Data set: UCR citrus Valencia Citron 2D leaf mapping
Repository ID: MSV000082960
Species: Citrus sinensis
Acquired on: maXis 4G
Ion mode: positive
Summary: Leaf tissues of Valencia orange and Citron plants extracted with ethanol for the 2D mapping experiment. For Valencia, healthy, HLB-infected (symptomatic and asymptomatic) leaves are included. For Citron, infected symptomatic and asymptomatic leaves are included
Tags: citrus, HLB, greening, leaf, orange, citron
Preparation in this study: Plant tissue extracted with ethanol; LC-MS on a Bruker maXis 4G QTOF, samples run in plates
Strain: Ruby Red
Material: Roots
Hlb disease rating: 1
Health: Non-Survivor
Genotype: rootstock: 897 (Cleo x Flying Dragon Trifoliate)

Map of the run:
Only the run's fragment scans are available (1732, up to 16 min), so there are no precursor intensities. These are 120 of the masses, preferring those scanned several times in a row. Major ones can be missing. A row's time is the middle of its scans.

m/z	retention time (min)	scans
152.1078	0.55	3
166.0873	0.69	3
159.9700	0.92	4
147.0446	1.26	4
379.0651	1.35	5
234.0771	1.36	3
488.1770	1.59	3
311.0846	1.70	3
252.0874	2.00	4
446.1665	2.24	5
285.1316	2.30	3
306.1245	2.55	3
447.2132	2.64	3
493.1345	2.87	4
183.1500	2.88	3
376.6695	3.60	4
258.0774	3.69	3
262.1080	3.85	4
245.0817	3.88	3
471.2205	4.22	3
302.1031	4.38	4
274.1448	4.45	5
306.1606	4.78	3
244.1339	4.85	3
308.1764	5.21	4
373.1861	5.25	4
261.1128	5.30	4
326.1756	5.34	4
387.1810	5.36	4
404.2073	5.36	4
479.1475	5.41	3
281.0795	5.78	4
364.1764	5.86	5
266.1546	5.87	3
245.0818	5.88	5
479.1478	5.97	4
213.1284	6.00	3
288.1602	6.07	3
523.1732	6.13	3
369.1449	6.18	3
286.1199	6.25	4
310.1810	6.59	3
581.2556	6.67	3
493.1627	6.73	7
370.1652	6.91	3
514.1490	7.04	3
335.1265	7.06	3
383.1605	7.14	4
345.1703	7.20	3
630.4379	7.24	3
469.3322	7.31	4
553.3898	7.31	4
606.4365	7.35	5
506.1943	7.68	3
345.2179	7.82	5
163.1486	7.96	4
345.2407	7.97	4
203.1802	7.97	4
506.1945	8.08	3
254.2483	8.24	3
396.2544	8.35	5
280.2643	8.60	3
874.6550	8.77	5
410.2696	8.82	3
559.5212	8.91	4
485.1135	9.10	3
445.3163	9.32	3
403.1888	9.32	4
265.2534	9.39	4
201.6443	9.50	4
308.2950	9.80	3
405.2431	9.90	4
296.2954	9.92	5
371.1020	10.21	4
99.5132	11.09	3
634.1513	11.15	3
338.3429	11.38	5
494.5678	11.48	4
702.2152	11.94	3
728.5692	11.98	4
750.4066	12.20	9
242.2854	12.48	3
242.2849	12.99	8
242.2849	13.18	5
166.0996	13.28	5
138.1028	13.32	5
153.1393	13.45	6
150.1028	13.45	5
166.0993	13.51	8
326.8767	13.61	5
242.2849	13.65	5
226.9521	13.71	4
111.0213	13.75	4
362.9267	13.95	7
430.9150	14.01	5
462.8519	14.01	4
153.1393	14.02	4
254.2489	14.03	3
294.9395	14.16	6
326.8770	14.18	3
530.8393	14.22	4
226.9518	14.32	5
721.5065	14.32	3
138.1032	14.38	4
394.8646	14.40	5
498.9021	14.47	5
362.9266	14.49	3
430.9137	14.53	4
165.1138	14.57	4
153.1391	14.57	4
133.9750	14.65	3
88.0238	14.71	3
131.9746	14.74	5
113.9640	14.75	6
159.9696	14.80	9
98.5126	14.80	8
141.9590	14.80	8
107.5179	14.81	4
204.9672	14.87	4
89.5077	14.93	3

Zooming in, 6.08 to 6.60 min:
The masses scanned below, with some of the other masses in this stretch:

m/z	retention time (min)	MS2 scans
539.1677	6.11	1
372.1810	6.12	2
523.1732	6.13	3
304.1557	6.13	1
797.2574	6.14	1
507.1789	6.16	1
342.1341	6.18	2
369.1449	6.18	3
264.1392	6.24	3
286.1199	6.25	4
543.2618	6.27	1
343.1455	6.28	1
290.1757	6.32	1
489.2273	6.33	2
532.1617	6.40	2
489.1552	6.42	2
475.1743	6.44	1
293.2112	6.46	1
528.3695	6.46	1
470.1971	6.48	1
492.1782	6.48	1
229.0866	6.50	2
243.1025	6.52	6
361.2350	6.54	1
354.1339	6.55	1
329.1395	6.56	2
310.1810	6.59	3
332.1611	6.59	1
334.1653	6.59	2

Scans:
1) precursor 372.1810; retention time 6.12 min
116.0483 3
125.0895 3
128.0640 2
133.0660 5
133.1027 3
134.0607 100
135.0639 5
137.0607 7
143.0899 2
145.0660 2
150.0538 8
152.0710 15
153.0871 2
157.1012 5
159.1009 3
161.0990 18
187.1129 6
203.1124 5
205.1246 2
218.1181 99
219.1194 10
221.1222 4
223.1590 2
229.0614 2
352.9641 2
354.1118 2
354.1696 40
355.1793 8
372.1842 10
Ion formula probably C21H26NO5+. (p = 0.51).
Peaks:
  133.0660 = C9H9O+
  134.0607 = C8H8NO+
  137.0607 = C8H9O2+
  150.0538 = C8H8NO2+
  152.0710 = C8H10NO2+
  157.1012 = C12H13+
  187.1129 = C13H15O+ (loss of C8H11NO4)
  218.1181 = C13H16NO2+ (loss of C8H10O3)
  354.1696 = C21H24NO4+ (loss of H2O)
  372.1842 = C21H26NO5+ precursor

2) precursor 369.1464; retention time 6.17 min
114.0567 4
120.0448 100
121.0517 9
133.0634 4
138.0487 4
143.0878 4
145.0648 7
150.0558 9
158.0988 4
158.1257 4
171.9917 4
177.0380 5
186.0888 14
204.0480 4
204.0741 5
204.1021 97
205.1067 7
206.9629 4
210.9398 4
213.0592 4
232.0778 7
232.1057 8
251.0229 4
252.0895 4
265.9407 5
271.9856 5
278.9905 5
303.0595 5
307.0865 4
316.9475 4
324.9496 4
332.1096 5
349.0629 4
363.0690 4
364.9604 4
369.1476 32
Ion C20H21N2O5+, likely [M+H]+ of C20H20N2O5; structure open. (p = 0.73).
Peaks:
  120.0448 = C7H6NO+
  145.0648 = C10H9O+
  150.0558 = C8H8NO2+
  204.1021 = C12H14NO2+ (loss of C8H7NO3)
  369.1476 = C20H21N2O5+ precursor

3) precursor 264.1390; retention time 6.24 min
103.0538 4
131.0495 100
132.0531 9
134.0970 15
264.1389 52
Ion C18H18NO+, likely [M+H]+ of C18H17NO; structure open. (p = 0.88).
Peaks:
  103.0538 = C8H7+ (loss of C10H11NO)
  131.0495 = C9H7O+ (loss of C9H11N)
  134.0970 = C9H12N+ (loss of C9H6O)
  264.1389 = C18H18NO+ precursor
Chance of each structure for C18H17NO [M+H]+:
  N-methyl-3-phenyl-N-[(Z)-2-phenylethenyl]prop-2-enamide, CN(C=Cc1ccccc1)C(=O)C=Cc1ccccc1 49%
  not listed 51%

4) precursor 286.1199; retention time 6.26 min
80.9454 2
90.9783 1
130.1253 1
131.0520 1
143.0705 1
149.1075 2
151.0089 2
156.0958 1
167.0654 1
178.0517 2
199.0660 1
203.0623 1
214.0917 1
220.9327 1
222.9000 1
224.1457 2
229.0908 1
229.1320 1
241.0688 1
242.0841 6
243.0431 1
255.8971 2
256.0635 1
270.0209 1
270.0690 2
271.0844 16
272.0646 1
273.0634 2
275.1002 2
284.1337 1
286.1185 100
Appears at about the same time as scan 3, and together they fit one molecule, C18H17NO, as [M+H]+ there and [M+Na]+ here. That would make the ion C18H17NNaO+.

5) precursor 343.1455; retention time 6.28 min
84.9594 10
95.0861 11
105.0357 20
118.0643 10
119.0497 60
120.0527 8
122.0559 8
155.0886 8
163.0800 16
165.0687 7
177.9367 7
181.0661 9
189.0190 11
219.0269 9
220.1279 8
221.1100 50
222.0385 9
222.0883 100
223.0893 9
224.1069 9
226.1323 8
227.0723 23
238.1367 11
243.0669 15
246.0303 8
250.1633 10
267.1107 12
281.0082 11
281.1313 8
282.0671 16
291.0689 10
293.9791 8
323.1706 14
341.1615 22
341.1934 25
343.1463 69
Mass differences fit C6H12O6 to 163.0800. Fragments with one fitting formula: 95.0861 C7H11+. Formula: undetermined. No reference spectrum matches.

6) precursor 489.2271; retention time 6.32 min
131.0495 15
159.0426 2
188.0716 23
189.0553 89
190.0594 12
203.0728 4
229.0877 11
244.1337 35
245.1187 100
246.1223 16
Ion formula C30H33O6+; adduct and structure open. (p = 0.96).
Peaks:
  131.0495 = C9H7O+
  189.0553 = C11H9O3+
  229.0877 = C14H13O3+
  245.1187 = C15H17O3+

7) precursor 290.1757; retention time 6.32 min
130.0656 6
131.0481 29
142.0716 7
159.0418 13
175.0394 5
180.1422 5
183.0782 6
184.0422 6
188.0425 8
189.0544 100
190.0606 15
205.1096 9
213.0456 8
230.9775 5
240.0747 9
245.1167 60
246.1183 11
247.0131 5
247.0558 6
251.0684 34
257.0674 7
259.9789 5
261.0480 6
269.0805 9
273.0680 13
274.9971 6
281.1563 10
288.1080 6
Ion formula probably C17H24NO3+. (p = 0.69).
Peaks:
  130.0656 = C9H8N+ (loss of C8H16O3)
  131.0481 = C9H7O+ (loss of C8H17NO2)
  175.0394 = C10H7O3+ (loss of C7H17N)
  189.0544 = C11H9O3+ (loss of C6H15N)
  245.1167 = C15H17O3+ (loss of C2H7N)

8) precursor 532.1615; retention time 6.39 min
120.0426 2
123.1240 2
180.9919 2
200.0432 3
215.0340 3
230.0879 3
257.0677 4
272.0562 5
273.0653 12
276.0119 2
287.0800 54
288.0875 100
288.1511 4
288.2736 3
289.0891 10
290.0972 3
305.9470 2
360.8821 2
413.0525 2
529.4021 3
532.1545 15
Ion C29H26NO9+, likely [M+H]+ of C29H25NO9; structure open. (p = 0.77).
Peaks:
  272.0562 = C14H10NO5+
  288.0875 = C15H14NO5+
  532.1545 = C29H26NO9+ precursor
Chance of each structure for C29H25NO9 [M+H]+:
  COc1cc(O)c2c(=O)c3ccc(O)c(OC4c5c(ccc6ccc(=O)oc56)OC(C)(C)C4O)c3n(C)c2c1 45%
  not listed 55%

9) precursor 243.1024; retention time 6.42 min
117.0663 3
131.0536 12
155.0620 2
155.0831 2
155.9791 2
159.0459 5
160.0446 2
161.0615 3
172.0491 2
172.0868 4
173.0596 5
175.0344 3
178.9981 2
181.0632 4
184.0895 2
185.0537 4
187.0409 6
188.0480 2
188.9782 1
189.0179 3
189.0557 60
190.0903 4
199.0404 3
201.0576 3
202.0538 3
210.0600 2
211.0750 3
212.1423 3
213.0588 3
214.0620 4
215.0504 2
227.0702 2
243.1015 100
Ion formula C15H15O3+; adduct and structure open. This scan alone may not settle the call. (p = 0.96).
Peaks:
  173.0596 = C11H9O2+ (loss of C4H6O)
  181.0632 = C13H9O+ (loss of C2H6O2)
  189.0557 = C11H9O3+ (loss of C4H6)
  199.0404 = C12H7O3+ (loss of C3H8)
  211.0750 = C14H11O2+ (loss of CH4O)
  243.1015 = C15H15O3+ precursor
Chance of each structure for C15H16O4 [M+H-H2O]+:
  Auraptenol, C=C(C)C(O)Cc1c(OC)ccc2ccc(=O)oc12 18%
  not listed 82%

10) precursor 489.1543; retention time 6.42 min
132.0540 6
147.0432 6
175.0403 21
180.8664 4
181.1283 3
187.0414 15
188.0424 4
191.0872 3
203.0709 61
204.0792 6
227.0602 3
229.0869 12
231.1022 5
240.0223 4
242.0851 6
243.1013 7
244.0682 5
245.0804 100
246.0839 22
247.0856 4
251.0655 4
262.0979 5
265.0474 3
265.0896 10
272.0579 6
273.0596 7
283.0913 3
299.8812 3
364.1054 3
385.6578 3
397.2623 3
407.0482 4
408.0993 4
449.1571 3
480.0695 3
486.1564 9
Ion formula C28H25O8+; adduct and structure open. (p = 0.97).
Peaks:
  147.0432 = C9H7O2+
  175.0403 = C10H7O3+
  203.0709 = C12H11O3+
  229.0869 = C14H13O3+
  231.1022 = C14H15O3+
  243.1013 = C15H15O3+
  245.0804 = C14H13O4+
  273.0596 = C11H13O8+

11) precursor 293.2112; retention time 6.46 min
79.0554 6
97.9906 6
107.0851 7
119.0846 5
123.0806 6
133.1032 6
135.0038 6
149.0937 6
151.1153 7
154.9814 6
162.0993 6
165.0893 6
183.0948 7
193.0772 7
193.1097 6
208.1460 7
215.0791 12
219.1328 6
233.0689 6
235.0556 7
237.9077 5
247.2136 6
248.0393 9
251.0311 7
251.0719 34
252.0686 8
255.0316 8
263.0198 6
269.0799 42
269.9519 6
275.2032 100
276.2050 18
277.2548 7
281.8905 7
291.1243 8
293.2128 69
Ion formula C18H29O3+; adduct and structure open.

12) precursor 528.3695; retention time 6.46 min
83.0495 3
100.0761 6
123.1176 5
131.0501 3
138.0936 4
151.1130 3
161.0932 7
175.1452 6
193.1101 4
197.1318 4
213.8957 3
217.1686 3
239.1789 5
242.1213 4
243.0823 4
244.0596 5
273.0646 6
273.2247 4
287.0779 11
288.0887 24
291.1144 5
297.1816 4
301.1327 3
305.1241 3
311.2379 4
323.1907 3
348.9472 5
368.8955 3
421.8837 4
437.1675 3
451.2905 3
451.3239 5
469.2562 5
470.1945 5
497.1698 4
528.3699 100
Fragments with one fitting formula: 151.1130 C10H15O+, 123.1176 C9H15+. Formula: undetermined. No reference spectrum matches.

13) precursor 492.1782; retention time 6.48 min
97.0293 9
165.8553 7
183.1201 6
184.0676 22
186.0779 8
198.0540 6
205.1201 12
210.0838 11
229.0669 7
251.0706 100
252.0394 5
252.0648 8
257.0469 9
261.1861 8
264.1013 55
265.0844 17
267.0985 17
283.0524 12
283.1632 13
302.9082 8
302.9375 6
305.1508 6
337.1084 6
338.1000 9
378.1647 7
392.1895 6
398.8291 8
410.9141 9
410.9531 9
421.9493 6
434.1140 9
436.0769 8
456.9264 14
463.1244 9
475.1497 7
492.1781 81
Fragments with one fitting formula: 97.0293 C5H5O2+. Formula candidates: C23H30N3O7S+ 0.14. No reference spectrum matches.

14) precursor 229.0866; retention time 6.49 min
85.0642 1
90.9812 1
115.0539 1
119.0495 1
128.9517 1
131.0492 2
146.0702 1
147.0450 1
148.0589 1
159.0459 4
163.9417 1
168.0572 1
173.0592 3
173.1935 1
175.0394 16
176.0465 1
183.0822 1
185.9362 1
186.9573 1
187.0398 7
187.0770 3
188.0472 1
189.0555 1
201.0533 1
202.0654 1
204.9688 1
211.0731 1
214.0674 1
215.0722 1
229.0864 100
Ion C14H13O3+, likely [M+H]+ of C14H12O3; structure open. (p = 0.82).
Peaks:
  115.0539 = C9H7+ (loss of C5H6O3)
  119.0495 = C8H7O+ (loss of C6H6O2)
  131.0492 = C9H7O+ (loss of C5H6O2)
  147.0450 = C9H7O2+ (loss of C5H6O)
  173.0592 = C11H9O2+ (loss of C3H4O)
  175.0394 = C10H7O3+ (loss of C4H6)
  187.0398 = C11H7O3+ (loss of C3H6)
  189.0555 = C11H9O3+ (loss of C3H4)
  201.0533 = C12H9O3+ (loss of C2H4)
  229.0864 = C14H13O3+ precursor
Chance of each structure for C14H12O3 [M+H]+:
  Seselin, CC1(C)C=Cc2c(ccc3ccc(=O)oc23)O1 9%
  angenomalin, C=C(C)C1Cc2c(ccc3ccc(=O)oc23)O1 7%
  not listed 84%

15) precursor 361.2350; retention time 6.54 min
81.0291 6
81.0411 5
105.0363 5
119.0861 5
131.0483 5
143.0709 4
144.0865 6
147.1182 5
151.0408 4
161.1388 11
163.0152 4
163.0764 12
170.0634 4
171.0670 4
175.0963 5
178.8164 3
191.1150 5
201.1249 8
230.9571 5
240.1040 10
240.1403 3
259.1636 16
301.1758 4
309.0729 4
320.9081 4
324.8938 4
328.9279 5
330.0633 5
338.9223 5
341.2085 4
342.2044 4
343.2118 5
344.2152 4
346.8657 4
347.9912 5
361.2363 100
Ion formula probably C20H34NaO4+. This scan alone may not settle the call.

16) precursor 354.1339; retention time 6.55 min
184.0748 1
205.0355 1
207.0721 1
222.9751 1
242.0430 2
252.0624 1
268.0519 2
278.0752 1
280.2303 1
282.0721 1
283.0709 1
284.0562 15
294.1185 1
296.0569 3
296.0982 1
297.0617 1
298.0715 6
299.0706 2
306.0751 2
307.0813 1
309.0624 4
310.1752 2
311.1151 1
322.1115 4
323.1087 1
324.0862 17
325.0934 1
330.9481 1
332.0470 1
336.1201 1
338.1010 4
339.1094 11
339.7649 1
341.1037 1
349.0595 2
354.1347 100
Ion formula C20H20NO5+; adduct and structure open. (p = 1.00).
Peaks:
  184.0748 = C12H10NO+ (loss of C8H10O4)
  242.0430 = C13H8NO4+ (loss of C7H12O)
  284.0562 = C15H10NO5+ (loss of C5H10)
  296.0569 = C16H10NO5+ (loss of C4H10)
  298.0715 = C16H12NO5+ (loss of C4H8)
  306.0751 = C18H12NO4+
  324.0862 = C18H14NO5+ (loss of C2H6)
  336.1201 = C20H18NO4+ (loss of H2O)
  338.1010 = C19H16NO5+ (loss of CH4)
  354.1347 = C20H20NO5+ precursor

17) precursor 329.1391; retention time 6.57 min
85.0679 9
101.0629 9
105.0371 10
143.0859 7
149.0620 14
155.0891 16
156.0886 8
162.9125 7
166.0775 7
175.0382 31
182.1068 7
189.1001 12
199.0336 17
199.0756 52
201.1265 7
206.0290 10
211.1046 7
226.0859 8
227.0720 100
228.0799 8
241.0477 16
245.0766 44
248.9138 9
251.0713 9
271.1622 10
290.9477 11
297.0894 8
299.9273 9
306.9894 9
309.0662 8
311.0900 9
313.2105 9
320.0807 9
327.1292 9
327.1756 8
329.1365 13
Ion C19H21O5+, likely [M+H]+ of C19H20O5; structure open. (p = 0.81).
Peaks:
  143.0859 = C11H11+ (loss of C8H10O5)
  175.0382 = C10H7O3+ (loss of C9H14O2)
  199.0756 = C13H11O2+ (loss of C6H10O3)
  201.1265 = C14H17O+ (loss of C5H4O4)
  227.0720 = C14H11O3+ (loss of C5H10O2)
  241.0477 = C14H9O4+ (loss of C5H12O)
  251.0713 = C16H11O3+
  329.1365 = C19H21O5+ precursor

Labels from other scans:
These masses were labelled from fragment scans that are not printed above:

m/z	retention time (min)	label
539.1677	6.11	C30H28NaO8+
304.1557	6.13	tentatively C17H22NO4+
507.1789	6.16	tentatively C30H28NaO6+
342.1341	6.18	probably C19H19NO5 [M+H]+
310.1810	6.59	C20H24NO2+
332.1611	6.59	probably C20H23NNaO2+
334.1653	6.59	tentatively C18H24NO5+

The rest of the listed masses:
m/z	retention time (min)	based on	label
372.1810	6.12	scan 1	tentatively C21H26NO5+
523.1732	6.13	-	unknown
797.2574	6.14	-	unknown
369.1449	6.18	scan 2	probably C20H20N2O5 [M+H]+
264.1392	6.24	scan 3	probably C18H17NO [M+H]+
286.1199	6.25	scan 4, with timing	probably [M+Na]+ of the molecule that gives 264.1392 (C18H17NO)
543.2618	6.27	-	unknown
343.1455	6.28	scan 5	unknown
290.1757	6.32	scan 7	tentatively C17H24NO3+
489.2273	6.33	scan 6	C30H33O6+
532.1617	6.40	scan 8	probably C29H25NO9 [M+H]+
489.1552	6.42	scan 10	C28H25O8+
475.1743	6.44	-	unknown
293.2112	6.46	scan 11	probably C18H29O3+
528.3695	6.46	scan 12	unknown
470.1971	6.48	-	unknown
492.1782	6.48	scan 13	unknown
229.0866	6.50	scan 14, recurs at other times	probably C14H12O3 [M+H]+ (perhaps background, or a peak's tail)
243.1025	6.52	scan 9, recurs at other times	probably C15H15O3+ (perhaps background, or a peak's tail)
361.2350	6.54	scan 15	tentatively C20H34NaO4+
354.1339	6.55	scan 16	C20H20NO5+
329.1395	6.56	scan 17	probably C19H20O5 [M+H]+

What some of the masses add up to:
- At 6.24 min, 2 masses probably come from one molecule, C18H17NO: 264.1392 [M+H]+ and 286.1199 [M+Na]+.